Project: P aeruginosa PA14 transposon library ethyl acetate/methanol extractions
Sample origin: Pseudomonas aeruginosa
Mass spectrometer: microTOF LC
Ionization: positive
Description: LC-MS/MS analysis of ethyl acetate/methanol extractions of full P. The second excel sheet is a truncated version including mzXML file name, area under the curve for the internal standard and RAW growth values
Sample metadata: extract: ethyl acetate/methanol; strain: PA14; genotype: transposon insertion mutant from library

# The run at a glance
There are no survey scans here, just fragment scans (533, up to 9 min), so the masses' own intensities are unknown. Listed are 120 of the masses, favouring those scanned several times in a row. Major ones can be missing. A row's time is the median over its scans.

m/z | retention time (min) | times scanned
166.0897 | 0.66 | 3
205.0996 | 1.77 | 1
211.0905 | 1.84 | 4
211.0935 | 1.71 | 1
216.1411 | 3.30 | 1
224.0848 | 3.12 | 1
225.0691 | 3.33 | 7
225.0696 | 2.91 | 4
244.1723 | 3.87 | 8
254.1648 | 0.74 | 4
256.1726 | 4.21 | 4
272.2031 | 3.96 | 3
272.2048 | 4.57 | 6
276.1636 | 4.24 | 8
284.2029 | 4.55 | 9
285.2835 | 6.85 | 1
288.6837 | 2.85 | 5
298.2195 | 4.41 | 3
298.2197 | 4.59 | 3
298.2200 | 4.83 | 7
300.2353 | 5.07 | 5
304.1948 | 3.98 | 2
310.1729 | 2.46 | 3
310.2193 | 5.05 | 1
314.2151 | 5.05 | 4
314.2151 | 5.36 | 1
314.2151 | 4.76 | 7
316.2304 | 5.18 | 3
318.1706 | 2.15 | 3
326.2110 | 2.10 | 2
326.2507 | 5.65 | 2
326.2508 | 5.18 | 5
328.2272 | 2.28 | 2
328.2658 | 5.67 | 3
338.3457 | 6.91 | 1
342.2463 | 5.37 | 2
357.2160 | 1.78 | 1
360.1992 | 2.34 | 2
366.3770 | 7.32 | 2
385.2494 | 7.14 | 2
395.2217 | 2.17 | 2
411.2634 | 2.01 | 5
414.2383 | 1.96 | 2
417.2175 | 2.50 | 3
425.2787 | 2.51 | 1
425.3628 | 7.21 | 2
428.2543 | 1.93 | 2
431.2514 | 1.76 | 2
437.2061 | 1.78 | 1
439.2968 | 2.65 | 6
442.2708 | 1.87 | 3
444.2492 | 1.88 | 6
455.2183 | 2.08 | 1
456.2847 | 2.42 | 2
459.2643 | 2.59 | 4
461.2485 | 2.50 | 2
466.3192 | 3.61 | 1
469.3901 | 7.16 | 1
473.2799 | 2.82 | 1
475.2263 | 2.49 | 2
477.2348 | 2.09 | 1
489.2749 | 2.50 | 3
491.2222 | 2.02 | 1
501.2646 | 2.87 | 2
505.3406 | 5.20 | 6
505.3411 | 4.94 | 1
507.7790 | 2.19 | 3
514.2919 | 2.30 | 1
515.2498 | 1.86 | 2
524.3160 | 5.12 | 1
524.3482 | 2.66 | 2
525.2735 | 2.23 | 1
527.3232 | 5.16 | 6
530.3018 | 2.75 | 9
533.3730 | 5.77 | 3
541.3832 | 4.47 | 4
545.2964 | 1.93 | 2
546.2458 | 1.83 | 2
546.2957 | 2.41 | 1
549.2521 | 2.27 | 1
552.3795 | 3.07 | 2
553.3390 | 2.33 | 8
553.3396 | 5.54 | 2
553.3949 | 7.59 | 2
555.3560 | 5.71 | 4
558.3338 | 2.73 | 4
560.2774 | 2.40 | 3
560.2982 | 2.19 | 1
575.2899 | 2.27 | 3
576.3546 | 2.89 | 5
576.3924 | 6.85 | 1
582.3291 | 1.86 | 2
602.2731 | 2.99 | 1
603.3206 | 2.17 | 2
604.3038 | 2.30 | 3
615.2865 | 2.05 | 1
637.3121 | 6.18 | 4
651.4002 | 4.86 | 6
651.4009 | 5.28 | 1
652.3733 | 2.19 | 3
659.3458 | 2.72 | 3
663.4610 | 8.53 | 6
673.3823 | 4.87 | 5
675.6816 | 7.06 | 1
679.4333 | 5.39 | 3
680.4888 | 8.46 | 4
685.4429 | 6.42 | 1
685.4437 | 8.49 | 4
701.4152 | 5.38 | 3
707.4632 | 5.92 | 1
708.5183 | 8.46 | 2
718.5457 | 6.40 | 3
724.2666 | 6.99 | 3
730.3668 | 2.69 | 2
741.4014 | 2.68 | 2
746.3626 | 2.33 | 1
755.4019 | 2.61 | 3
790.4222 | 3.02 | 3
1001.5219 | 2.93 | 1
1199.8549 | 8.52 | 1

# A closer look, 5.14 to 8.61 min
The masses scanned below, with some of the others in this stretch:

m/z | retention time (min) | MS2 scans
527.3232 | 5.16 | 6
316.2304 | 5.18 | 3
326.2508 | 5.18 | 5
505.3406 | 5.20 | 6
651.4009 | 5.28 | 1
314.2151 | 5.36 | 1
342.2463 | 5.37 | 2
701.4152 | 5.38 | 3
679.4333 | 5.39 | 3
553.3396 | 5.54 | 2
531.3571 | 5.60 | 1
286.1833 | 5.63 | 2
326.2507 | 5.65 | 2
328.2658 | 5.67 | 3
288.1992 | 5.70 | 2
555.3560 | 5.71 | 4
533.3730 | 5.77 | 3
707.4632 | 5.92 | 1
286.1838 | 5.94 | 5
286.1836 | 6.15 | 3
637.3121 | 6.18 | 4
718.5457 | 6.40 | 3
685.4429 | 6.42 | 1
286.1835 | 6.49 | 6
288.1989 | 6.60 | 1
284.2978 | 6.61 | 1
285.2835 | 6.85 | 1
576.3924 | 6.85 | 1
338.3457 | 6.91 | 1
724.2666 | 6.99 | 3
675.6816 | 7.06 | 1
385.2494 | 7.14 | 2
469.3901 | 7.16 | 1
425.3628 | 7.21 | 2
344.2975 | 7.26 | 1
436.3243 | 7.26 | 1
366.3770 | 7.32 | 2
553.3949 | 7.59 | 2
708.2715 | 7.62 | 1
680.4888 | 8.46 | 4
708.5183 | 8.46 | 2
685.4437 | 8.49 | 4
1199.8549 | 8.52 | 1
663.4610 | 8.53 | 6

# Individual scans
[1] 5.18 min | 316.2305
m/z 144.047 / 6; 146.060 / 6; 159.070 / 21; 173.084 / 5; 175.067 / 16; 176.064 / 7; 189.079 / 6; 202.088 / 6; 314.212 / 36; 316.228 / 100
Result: Tentative composition C20H30NO2+. This scan alone may not settle the call.

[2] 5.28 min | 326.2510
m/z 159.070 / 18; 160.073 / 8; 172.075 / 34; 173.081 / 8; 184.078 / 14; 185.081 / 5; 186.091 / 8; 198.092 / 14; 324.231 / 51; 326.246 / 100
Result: Ion C22H32NO+, likely [M+H]+ of C22H31NO; structure open.

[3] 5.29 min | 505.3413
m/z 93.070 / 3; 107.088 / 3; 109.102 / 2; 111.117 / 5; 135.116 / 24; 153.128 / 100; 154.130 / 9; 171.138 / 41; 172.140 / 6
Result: [M+H]+ of C26H48O9; probably Rha-C10-C10, CCCCCCCC(CC(=O)O)OC(=O)CC(CCCCCCC)OC1OC(C)C(O)C(O)C1O or a near isomer. Class: Fatty Acyls.
Peak formulas, by exact mass:
111.117: C8H15+
135.116: C10H15+
153.128: C10H17O+
171.138: C10H19O2+

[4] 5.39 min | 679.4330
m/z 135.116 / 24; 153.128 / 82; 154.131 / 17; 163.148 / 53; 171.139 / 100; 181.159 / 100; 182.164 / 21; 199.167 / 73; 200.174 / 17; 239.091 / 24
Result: Tentatively CCCCCCCCCC(CC(=O)OC(CCCCCCC)CC(=O)O)OC1OC(C)C(O)C(O)C1OC1OC(C)C(O)C(O)C1O or a related isomer (C34H62O13, [M+H]+). Class: Fatty Acyls.
Possible structures for C34H62O13 [M+H]+ (probability):
CCCCCCCCCC(CC(=O)OC(CCCCCCC)CC(=O)O)OC1OC(C)C(O)C(O)C1OC1OC(C)C(O)C(O)C1O 18%
CCCCCCCCCC(CC(=O)O)OC(=O)CC(CCCCCCC)OC1OC(C)C(O)C(O)C1OC1OC(C)C(O)C(O)C1O 14%
not listed 68%
Peak formulas, by exact mass:
135.116: C10H15+
153.128: C10H17O+
163.148: C12H19+
171.139: C10H19O2+
181.159: C12H21O+
239.091: C12H15O5+

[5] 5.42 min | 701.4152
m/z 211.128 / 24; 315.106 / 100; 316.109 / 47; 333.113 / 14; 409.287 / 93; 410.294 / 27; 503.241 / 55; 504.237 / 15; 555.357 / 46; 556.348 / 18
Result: Elutes with scan 4, and together they fit one molecule, C34H62O13, as [M+H]+ there and [M+Na]+ here. Without that clue: Tentatively CCCCCCCCCC(CC(=O)O)OC(=O)CC(CCCCCCC)OC1OC(C)C(O)C(O)C1OC1OC(C)C(O)C(O)C1O or a related isomer (C34H62O13, [M+Na]+).
Possible structures for C34H62O13 [M+Na]+ (probability):
CCCCCCCCCC(CC(=O)O)OC(=O)CC(CCCCCCC)OC1OC(C)C(O)C(O)C1OC1OC(C)C(O)C(O)C1O 38%
not listed 62%
Peak formulas, by exact mass:
211.128: C10H20NaO3+
409.287: C22H42NaO5+
503.241: C22H40NaO11+
555.357: C30H51O9+

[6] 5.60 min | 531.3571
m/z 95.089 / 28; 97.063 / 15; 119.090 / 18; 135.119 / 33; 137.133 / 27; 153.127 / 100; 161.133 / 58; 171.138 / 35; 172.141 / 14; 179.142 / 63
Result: Ion C28H51O9+, likely [M+H]+ of C28H50O9; structure open. Class: Fatty Acyls.
Peak formulas, by exact mass:
97.063: C6H9O+
137.133: C10H17+
153.127: C10H17O+
161.133: C12H17+
171.138: C10H19O2+
179.142: C12H19O+

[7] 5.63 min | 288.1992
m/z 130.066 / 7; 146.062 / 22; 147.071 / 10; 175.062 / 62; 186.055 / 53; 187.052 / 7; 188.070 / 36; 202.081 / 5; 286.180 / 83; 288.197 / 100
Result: Reads as calcium adduct ion (CaC17H30N+).

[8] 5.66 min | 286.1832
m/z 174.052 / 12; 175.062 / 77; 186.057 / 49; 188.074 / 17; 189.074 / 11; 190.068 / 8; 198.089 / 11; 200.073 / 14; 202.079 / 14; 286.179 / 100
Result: Reads as calcium adduct ion (CaC15H29NNa+).

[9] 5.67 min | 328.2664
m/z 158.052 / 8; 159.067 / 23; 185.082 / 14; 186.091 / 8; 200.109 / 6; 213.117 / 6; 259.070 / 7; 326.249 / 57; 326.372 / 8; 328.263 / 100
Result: Tentative composition C22H34NO+.

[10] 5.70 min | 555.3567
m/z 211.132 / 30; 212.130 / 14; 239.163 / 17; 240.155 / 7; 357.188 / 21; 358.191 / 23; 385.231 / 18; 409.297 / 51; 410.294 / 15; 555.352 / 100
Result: Tentatively CCCCCCCCCC(CC(=O)O)OC(=O)CC(CCCCCCC)OC1OC(C)C(O)C(O)C1O or a related isomer (C28H52O9, [M+Na]+). Class: Fatty Acyls.
Possible structures for C28H52O9 [M+Na]+ (probability):
CCCCCCCCCC(CC(=O)O)OC(=O)CC(CCCCCCC)OC1OC(C)C(O)C(O)C1O 40%
CCCCCCCCCC(CC(=O)OC(CCCCCCC)CC(=O)O)OC1OC(C)C(O)C(O)C1O 15%
not listed 45%

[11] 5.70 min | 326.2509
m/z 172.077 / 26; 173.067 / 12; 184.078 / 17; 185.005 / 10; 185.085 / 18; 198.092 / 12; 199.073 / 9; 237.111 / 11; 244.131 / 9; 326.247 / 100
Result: Tentative composition C22H32NO+. This scan alone may not settle the call.

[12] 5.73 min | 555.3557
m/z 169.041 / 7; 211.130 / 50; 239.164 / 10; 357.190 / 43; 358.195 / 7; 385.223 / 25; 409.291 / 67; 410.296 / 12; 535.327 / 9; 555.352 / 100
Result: Tentatively CCCCCCCCCC(CC(=O)O)OC(=O)CC(CCCCCCC)OC1OC(C)C(O)C(O)C1O or a related isomer (C28H52O9, [M+Na]+).
Possible structures for C28H52O9 [M+Na]+ (probability):
CCCCCCCCCC(CC(=O)O)OC(=O)CC(CCCCCCC)OC1OC(C)C(O)C(O)C1O 41%
CCCCCCCCCC(CC(=O)OC(CCCCCCC)CC(=O)O)OC1OC(C)C(O)C(O)C1O 14%
not listed 45%
Peak formulas, by exact mass:
211.130: C10H20NaO3+
409.291: C22H42NaO5+
555.352: precursor

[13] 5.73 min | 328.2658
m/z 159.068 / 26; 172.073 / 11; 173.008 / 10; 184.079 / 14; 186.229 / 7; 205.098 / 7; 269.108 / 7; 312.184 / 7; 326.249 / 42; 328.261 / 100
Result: Tentative composition C22H34NO+. This scan alone may not settle the call.

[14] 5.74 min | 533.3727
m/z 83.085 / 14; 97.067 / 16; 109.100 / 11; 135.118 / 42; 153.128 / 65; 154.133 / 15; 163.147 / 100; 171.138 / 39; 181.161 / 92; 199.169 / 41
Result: Comes out with scan 10, and the two masses fit one molecule, C28H52O9, as [M+Na]+ there and [M+H]+ here. From this scan alone: Tentatively CCCCCCCCCC(CC(=O)OC(CCCCCCC)CC(=O)O)OC1OC(C)C(O)C(O)C1O or a related isomer (C28H52O9, [M+H]+). Class: Fatty Acyls.
Possible structures for C28H52O9 [M+H]+ (probability):
CCCCCCCCCC(CC(=O)OC(CCCCCCC)CC(=O)O)OC1OC(C)C(O)C(O)C1O 26%
CCCCCCCCCC(CC(=O)O)OC(=O)CC(CCCCCCC)OC1OC(C)C(O)C(O)C1O 18%
not listed 56%
Peak formulas, by exact mass:
83.085: C6H11+
109.100: C8H13+
135.118: C10H15+
153.128: C10H17O+
163.147: C12H19+
171.138: C10H19O2+
199.169: C12H23O2+

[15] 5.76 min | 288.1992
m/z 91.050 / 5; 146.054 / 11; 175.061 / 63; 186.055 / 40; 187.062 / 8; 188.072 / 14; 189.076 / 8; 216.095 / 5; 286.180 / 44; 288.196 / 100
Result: The ion is C18H26NO2+.

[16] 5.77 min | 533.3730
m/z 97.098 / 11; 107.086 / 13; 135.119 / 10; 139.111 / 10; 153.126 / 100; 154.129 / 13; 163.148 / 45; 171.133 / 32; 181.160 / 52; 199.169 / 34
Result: Comes out with scan 10, and the two masses fit one molecule, C28H52O9, as [M+Na]+ there and [M+H]+ here. Going by this scan only: Tentatively CCCCCCCCCC(CC(=O)OC(CCCCCCC)CC(=O)O)OC1OC(C)C(O)C(O)C1O or a related isomer (C28H52O9, [M+H]+). Class: Fatty Acyls.
Possible structures for C28H52O9 [M+H]+ (probability):
CCCCCCCCCC(CC(=O)OC(CCCCCCC)CC(=O)O)OC1OC(C)C(O)C(O)C1O 26%
CCCCCCCCCC(CC(=O)O)OC(=O)CC(CCCCCCC)OC1OC(C)C(O)C(O)C1O 18%
not listed 56%
Peak formulas, by exact mass:
107.086: C8H11+
139.111: C9H15O+
153.126: C10H17O+
163.148: C12H19+
181.160: C12H21O+
199.169: C12H23O2+

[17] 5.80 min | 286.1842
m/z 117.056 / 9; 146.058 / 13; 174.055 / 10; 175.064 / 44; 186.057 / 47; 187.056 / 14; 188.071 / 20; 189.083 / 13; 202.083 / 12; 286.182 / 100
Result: Reads as calcium adduct ion (CaC15H29NNa+).

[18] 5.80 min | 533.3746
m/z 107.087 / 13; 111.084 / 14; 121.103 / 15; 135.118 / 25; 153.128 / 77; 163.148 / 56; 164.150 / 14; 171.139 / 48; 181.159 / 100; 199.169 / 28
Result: Elutes with scan 10, and together they fit one molecule, C28H52O9, as [M+Na]+ there and [M+H]+ here. Without that clue: Tentatively CCCCCCCCCC(CC(=O)OC(CCCCCCC)CC(=O)O)OC1OC(C)C(O)C(O)C1O or a related isomer (C28H52O9, [M+H]+).
Possible structures for C28H52O9 [M+H]+ (probability):
CCCCCCCCCC(CC(=O)OC(CCCCCCC)CC(=O)O)OC1OC(C)C(O)C(O)C1O 26%
CCCCCCCCCC(CC(=O)O)OC(=O)CC(CCCCCCC)OC1OC(C)C(O)C(O)C1O 18%
not listed 56%
Peak formulas, by exact mass:
107.087: C8H11+
135.118: C10H15+
153.128: C10H17O+
163.148: C12H19+
171.139: C10H19O2+
181.159: C12H21O+
199.169: C12H23O2+

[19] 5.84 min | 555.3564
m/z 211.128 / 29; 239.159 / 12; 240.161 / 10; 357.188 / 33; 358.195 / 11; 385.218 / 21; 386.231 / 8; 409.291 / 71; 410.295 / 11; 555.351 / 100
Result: Tentatively CCCCCCCCCC(CC(=O)O)OC(=O)CC(CCCCCCC)OC1OC(C)C(O)C(O)C1O or a related isomer (C28H52O9, [M+Na]+). Class: Fatty Acyls.
Possible structures for C28H52O9 [M+Na]+ (probability):
CCCCCCCCCC(CC(=O)O)OC(=O)CC(CCCCCCC)OC1OC(C)C(O)C(O)C1O 40%
CCCCCCCCCC(CC(=O)OC(CCCCCCC)CC(=O)O)OC1OC(C)C(O)C(O)C1O 15%
not listed 45%
Peak formulas, by exact mass:
211.128: C10H20NaO3+
239.159: C12H24NaO3+
409.291: C22H42NaO5+
555.351: precursor

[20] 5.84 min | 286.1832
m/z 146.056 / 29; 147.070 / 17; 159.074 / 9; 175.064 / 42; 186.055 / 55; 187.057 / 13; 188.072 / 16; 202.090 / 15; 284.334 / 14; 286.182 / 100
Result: Tentative composition C18H24NO2+. This scan alone may not settle the call.
Possible structures for C18H23NO2 [M+H]+ (probability):
1-hydroxy-2-(non-1-en-1-yl)quinolin-4-one, CCCCCCCC=Cc1cc(=O)c2ccccc2n1O 9%
CCCCCC=CCc1c(C)c(O)c2ccccc2[n+]1[O-] 3%
not listed 88%
Peak formulas, by exact mass:
186.055: C11H8NO2+
188.072: C11H10NO2+ (loss of C7H14)
286.182: precursor

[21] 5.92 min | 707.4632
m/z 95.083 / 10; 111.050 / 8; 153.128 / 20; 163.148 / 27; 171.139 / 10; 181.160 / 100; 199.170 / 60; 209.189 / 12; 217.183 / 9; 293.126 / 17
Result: Tentative composition C36H67O13+. This scan alone may not settle the call.
Possible structures for C36H66O13 [M+H]+ (probability):
CCCCCCCCCC(CC(=O)O)OC(=O)CC(CCCCCCCCC)OC1OC(C)C(O)C(O)C1OC1OC(C)C(O)C(O)C1O 13%
not listed 87%
Peak formulas, by exact mass:
153.128: C10H17O+
163.148: C12H19+
171.139: C10H19O2+
181.160: C12H21O+
199.170: C12H23O2+
209.189: C14H25O+
293.126: C12H21O8+

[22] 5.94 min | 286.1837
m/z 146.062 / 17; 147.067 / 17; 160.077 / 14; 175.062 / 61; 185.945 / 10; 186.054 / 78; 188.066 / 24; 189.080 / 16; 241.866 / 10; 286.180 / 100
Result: Ion C18H24NO2+, likely [M+H]+ of C18H23NO2; structure open. This scan alone may not settle the call.
Possible structures for C18H23NO2 [M+H]+ (probability):
1-hydroxy-2-(non-1-en-1-yl)quinolin-4-one, CCCCCCCC=Cc1cc(=O)c2ccccc2n1O 27%
CCCCCCCC=Cc1[nH]c2ccccc2c(=O)c1O (in silico) 5%
not listed 68%
Peak formulas, by exact mass:
160.077: C10H10NO+
186.054: C11H8NO2+
286.180: precursor

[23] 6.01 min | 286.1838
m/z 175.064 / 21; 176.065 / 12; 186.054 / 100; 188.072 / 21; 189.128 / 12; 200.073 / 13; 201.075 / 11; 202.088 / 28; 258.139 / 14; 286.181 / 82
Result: Reads as calcium adduct ion (CaC17H28N+).

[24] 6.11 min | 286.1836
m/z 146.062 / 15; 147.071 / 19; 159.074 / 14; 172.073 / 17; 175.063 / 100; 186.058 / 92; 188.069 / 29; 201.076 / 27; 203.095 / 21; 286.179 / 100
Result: Reads as calcium adduct ion (CaC15H29NNa+).

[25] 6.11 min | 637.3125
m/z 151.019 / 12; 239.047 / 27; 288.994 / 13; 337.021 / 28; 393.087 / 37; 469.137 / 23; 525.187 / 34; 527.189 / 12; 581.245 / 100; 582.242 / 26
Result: Tentative composition C33H51O8P2+. This scan alone may not settle the call.
Possible structures for C33H50O8P2 [M+H]+ (probability):
CC(C)(C)c1ccc(OP2(=O)OCC3(CO2)COP(=O)(Oc2ccc(C(C)(C)C)cc2C(C)(C)C)OC3)c(C(C)(C)C)c1 26%
not listed 74%
Peak formulas, by exact mass:
393.087: C15H23O8P2+
581.245: C29H43O8P2+ (loss of C4H8)

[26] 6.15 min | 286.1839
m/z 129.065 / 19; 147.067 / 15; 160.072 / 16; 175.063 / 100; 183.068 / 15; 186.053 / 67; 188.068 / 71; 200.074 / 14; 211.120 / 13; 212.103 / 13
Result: Tentative composition C18H24NO2+. This scan alone may not settle the call.
Possible structures for C18H23NO2 [M+H]+ (probability):
1-hydroxy-2-(non-1-en-1-yl)quinolin-4-one, CCCCCCCC=Cc1cc(=O)c2ccccc2n1O 20%
CCCCCCCC=Cc1[nH]c2ccccc2c(=O)c1O (in silico) 4%
not listed 76%
Peak formulas, by exact mass:
186.053: C11H8NO2+

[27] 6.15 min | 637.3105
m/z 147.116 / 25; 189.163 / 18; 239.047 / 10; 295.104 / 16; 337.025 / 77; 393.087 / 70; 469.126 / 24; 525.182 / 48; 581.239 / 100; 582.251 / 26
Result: Tentative composition C33H51O8P2+.
Possible structures for C33H50O8P2 [M+H]+ (probability):
CC(C)(C)c1ccc(OP2(=O)OCC3(CO2)COP(=O)(Oc2ccc(C(C)(C)C)cc2C(C)(C)C)OC3)c(C(C)(C)C)c1 47%
not listed 53%
Peak formulas, by exact mass:
147.116: C11H15+
189.163: C14H21+
393.087: C15H23O8P2+
525.182: C25H35O8P2+
581.239: C29H43O8P2+ (loss of C4H8)

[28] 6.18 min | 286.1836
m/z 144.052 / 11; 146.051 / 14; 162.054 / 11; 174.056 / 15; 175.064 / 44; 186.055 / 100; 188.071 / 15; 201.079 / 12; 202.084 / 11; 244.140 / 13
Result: Reads as calcium adduct ion (CaC17H28N+).

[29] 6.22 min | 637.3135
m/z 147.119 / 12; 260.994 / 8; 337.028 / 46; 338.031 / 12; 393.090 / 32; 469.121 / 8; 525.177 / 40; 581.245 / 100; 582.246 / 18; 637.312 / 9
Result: Tentative composition C33H51O8P2+.
Possible structures for C33H50O8P2 [M+H]+ (probability):
CC(C)(C)c1ccc(OP2(=O)OCC3(CO2)COP(=O)(Oc2ccc(C(C)(C)C)cc2C(C)(C)C)OC3)c(C(C)(C)C)c1 47%
not listed 53%
Peak formulas, by exact mass:
147.119: C11H15+
393.090: C15H23O8P2+
469.121: C21H27O8P2+
525.177: C25H35O8P2+
581.245: C29H43O8P2+ (loss of C4H8)
637.312: precursor

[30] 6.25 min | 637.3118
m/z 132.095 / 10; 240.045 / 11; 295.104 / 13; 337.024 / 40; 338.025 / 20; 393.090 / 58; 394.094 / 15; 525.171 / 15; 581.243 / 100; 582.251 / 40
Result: Tentative composition C33H51O8P2+.
Possible structures for C33H50O8P2 [M+H]+ (probability):
CC(C)(C)c1ccc(OP2(=O)OCC3(CO2)COP(=O)(Oc2ccc(C(C)(C)C)cc2C(C)(C)C)OC3)c(C(C)(C)C)c1 47%
not listed 53%
Peak formulas, by exact mass:
393.090: C15H23O8P2+
581.243: C29H43O8P2+ (loss of C4H8)

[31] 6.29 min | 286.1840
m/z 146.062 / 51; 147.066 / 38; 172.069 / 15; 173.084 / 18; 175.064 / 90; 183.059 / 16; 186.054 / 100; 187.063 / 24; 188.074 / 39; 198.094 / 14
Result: Reads as calcium adduct ion (CaC17H28N+).

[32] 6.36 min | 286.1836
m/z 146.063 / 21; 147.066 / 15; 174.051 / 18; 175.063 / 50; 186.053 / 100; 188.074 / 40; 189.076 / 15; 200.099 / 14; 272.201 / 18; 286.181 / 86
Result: Tentative composition C18H24NO2+. This scan alone may not settle the call. Much of the strong signal is not assigned to this ion.

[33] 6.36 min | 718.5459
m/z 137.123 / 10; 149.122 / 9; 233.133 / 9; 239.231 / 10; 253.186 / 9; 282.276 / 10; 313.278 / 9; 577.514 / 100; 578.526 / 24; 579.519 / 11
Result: Tentative composition C39H77NO8P+.
Peak formulas, by exact mass:
233.133: C18H17+
578.526: C33H73NO4P+

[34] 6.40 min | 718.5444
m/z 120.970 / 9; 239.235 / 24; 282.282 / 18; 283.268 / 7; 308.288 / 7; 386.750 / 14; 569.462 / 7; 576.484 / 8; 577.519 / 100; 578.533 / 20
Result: Tentative composition C39H77NO8P+. This scan alone may not settle the call.
Peak formulas, by exact mass:
120.970: C2H2O4P+
239.235: C16H31O+
282.282: C18H36NO+
569.462: C37H61O4+
577.519: C37H69O4+
578.533: C33H73NO4P+

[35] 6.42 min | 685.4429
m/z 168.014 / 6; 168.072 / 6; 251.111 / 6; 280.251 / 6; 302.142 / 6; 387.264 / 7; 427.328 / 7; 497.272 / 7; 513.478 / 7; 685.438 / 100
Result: Tentative composition C42H63NaO4P+. This ion alone may not settle the call.

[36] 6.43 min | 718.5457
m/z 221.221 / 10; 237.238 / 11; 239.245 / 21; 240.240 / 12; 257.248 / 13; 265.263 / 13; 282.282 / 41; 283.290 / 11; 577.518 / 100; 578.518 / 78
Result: Tentative composition C39H77NO8P+. This scan alone may not settle the call.
Peak formulas, by exact mass:
257.248: C16H33O2+
282.282: C18H36NO+
577.518: C37H69O4+
578.518: C36H68NO4+

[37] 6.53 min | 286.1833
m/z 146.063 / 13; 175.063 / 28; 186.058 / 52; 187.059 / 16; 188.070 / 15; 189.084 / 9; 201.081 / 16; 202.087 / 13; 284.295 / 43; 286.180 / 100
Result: Tentative composition C18H24NO2+. This scan alone may not settle the call.

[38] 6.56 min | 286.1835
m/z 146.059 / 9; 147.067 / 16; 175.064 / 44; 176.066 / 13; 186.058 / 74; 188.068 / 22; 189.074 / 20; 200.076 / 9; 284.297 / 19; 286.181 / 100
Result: Reads as calcium adduct ion (CaC15H29NNa+).

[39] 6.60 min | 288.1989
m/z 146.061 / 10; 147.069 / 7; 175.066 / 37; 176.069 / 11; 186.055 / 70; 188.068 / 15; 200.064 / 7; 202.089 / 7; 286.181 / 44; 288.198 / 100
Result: Reads as calcium adduct ion (CaC17H30N+).

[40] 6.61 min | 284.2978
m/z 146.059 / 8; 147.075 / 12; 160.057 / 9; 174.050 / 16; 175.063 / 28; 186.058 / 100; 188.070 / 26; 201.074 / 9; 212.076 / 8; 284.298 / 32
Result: Tentative composition C18H38NO+. This scan alone may not settle the call. Much of the strong signal is not assigned to this ion.

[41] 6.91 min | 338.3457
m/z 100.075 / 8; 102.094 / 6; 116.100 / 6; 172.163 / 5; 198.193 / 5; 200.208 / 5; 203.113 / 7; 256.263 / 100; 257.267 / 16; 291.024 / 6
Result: Tentative composition C22H44NO+. This scan alone may not settle the call.
Peak formulas, by exact mass:
100.075: C5H10NO+
256.263: C16H34NO+ (loss of C6H10)

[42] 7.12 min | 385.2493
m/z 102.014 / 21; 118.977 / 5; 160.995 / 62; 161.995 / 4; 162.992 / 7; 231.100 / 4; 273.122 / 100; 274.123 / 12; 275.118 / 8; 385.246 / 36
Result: Ion C19H37N4S2+, likely [M+H]+ of C19H36N4S2; structure open.
Possible structures for C19H36N4S2 [M+H]+ (probability):
6-(dioctylamino)-1H-1,3,5-triazine-2,4-dithione, CCCCCCCCN(CCCCCCCC)c1nc(=S)[nH]c(=S)[nH]1 10%
6-[bis(2-ethylhexyl)amino]-1H-1,3,5-triazine-2,4-dithione, CCCCC(CC)CN(CC(CC)CCCC)c1nc(=S)[nH]c(=S)[nH]1 6%
not listed 84%
Peak formulas, by exact mass:
273.122: C11H21N4S2+
385.246: precursor

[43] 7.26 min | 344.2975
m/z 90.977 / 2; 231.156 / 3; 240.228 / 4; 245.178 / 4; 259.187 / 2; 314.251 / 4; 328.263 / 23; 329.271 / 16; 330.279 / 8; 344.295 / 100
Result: Tentative composition C23H38NO+. This scan alone may not settle the call.
Peak formulas, by exact mass:
314.251: C21H32NO+ (loss of C2H6)
328.263: C22H34NO+ (loss of CH4)
330.279: C22H36NO+ (loss of CH2)
344.295: precursor

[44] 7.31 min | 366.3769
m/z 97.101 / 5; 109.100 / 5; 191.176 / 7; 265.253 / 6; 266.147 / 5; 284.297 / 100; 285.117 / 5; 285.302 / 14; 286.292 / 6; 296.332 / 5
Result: [M+H]+ of C24H47NO; probably N-cyclohexyloctadecanamide, CCCCCCCCCCCCCCCCCC(=O)NC1CCCCC1 or a near isomer.
Peak formulas, by exact mass:
97.101: C7H13+
109.100: C8H13+
265.253: C18H33O+
284.297: C18H38NO+ (loss of C6H10)
296.332: C20H42N+ (loss of C4H6O)

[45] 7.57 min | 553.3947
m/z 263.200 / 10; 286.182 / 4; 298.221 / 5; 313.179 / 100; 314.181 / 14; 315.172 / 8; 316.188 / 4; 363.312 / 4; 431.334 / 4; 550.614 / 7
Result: Tentative composition C30H58NaO5S+.
Possible structures for C30H58O5S [M+Na]+ (probability):
Didodecyl 3,3'-sulphinylbispropionate, CCCCCCCCCCCCOC(=O)CC[S+]([O-])CCC(=O)OCCCCCCCCCCCC 35%
not listed 65%

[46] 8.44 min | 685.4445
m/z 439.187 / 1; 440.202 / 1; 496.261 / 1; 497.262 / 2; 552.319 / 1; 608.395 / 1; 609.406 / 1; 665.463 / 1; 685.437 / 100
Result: Tentative composition C42H63NaO4P+. This ion alone may not settle the call.

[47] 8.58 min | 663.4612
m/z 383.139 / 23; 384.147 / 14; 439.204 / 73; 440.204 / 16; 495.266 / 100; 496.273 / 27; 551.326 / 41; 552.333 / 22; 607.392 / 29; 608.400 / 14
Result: Likely Tris(2,4-di-tert-butylphenyl)phosphate, CC(C)(C)c1ccc(OP(=O)(Oc2ccc(C(C)(C)C)cc2C(C)(C)C)Oc2ccc(C(C)(C)C)cc2C(C)(C)C)c(C(C)(C)C)c1 (C42H63O4P, [M+H]+). Class: Organic phosphoric acids and derivatives.
Possible structures for C42H63O4P [M+H]+ (probability):
Tris(2,4-di-tert-butylphenyl)phosphate, CC(C)(C)c1ccc(OP(=O)(Oc2ccc(C(C)(C)C)cc2C(C)(C)C)Oc2ccc(C(C)(C)C)cc2C(C)(C)C)c(C(C)(C)C)c1 83%
not listed 17%
Peak formulas, by exact mass:
383.139: C22H24O4P+
439.204: C26H32O4P+
495.266: C30H40O4P+
551.326: C34H48O4P+
607.392: C38H56O4P+ (loss of C4H8)

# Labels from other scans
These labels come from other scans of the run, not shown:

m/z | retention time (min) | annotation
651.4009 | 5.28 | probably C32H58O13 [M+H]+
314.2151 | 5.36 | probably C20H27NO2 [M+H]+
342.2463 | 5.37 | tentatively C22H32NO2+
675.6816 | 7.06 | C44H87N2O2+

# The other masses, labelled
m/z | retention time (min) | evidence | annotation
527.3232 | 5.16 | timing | probably [M+Na]+ of the molecule that gives 505.3406 (likely Rha-C10-C10 or an isomer)
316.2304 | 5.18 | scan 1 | tentatively C20H30NO2+
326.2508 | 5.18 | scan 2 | probably C22H31NO [M+H]+
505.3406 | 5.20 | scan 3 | likely Rha-C10-C10 or an isomer, C26H48O9 [M+H]+
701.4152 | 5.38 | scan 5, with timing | tentatively CCCCCCCCCC(CC(=O)O)OC(=O)CC(CCCCCCC)OC1OC(C)C(O)C(O)C1OC1OC(C)C(O)C(O)C1O or an isomer, C34H62O13 [M+Na]+, though it may just be [M+Na]+ of the molecule that gives 679.4333 (C34H62O13)
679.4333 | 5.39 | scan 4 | tentatively CCCCCCCCCC(CC(=O)OC(CCCCCCC)CC(=O)O)OC1OC(C)C(O)C(O)C1OC1OC(C)C(O)C(O)C1O or an isomer, C34H62O13 [M+H]+
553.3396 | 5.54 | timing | probably [M+Na]+ of the molecule that gives 531.3571 (C28H50O9)
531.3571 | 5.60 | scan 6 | probably C28H50O9 [M+H]+
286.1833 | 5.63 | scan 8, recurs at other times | probably a calcium adduct ion (perhaps background, or a peak's tail)
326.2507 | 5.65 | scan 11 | tentatively C22H32NO+
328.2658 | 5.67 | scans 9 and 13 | tentatively C22H34NO+
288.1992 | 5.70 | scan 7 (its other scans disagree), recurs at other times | probably a calcium adduct ion (perhaps background, or a peak's tail)
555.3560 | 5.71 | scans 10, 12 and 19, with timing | tentatively CCCCCCCCCC(CC(=O)O)OC(=O)CC(CCCCCCC)OC1OC(C)C(O)C(O)C1O or an isomer, C28H52O9 [M+Na]+, though it may just be [M+Na]+ of the molecule that gives 533.3730 (C28H52O9)
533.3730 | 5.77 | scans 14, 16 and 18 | tentatively CCCCCCCCCC(CC(=O)OC(CCCCCCC)CC(=O)O)OC1OC(C)C(O)C(O)C1O or an isomer, C28H52O9 [M+H]+
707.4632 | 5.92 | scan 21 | tentatively C36H67O13+
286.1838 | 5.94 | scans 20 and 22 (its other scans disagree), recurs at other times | probably C18H23NO2 [M+H]+ (perhaps background, or a peak's tail)
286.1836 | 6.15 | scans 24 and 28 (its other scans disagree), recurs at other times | probably a calcium adduct ion (perhaps background, or a peak's tail)
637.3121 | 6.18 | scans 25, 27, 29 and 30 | tentatively C33H51O8P2+
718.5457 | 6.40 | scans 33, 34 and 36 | tentatively C39H77NO8P+
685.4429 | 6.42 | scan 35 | tentatively C42H63NaO4P+
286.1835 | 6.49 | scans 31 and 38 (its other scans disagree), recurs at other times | probably a calcium adduct ion (perhaps background, or a peak's tail)
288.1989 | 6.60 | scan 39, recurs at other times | probably a calcium adduct ion (perhaps background, or a peak's tail)
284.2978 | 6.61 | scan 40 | tentatively C18H38NO+ (the spectrum may be mixed)
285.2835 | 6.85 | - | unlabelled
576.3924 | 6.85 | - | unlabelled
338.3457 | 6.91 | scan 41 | tentatively C22H44NO+
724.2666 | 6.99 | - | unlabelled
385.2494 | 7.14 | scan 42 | probably C19H36N4S2 [M+H]+
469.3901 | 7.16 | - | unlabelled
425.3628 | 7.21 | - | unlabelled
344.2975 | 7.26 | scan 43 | tentatively C23H38NO+
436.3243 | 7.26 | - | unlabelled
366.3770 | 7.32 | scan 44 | likely N-cyclohexyloctadecanamide or an isomer, C24H47NO [M+H]+, usually a lab contaminant
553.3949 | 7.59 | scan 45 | tentatively C30H58NaO5S+
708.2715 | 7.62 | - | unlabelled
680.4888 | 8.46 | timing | probably [M+NH4]+ of the molecule that gives 663.4610 (likely Tris(2,4-di-tert-butylphenyl)phosphate), usually a lab contaminant
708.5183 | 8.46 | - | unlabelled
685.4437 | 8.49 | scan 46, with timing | probably [M+Na]+ of the molecule that gives 663.4610 (likely Tris(2,4-di-tert-butylphenyl)phosphate), usually a lab contaminant
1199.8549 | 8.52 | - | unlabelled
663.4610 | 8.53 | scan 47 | likely Tris(2,4-di-tert-butylphenyl)phosphate, C42H63O4P [M+H]+, usually a lab contaminant

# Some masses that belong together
- At 5.20 min, 2 masses probably come from one molecule, likely Rha-C10-C10 or an isomer (C26H48O9): 505.3406 [M+H]+ and 527.3232 [M+Na]+.
- At 5.60 min, 2 masses probably come from one molecule, C28H50O9: 531.3571 [M+H]+ and 553.3396 [M+Na]+.
- At 8.53 min, 3 masses probably come from one molecule, likely Tris(2,4-di-tert-butylphenyl)phosphate (C42H63O4P), usually a lab contaminant: 663.4610 [M+H]+, 685.4437 [M+Na]+ and 680.4888 [M+NH4]+.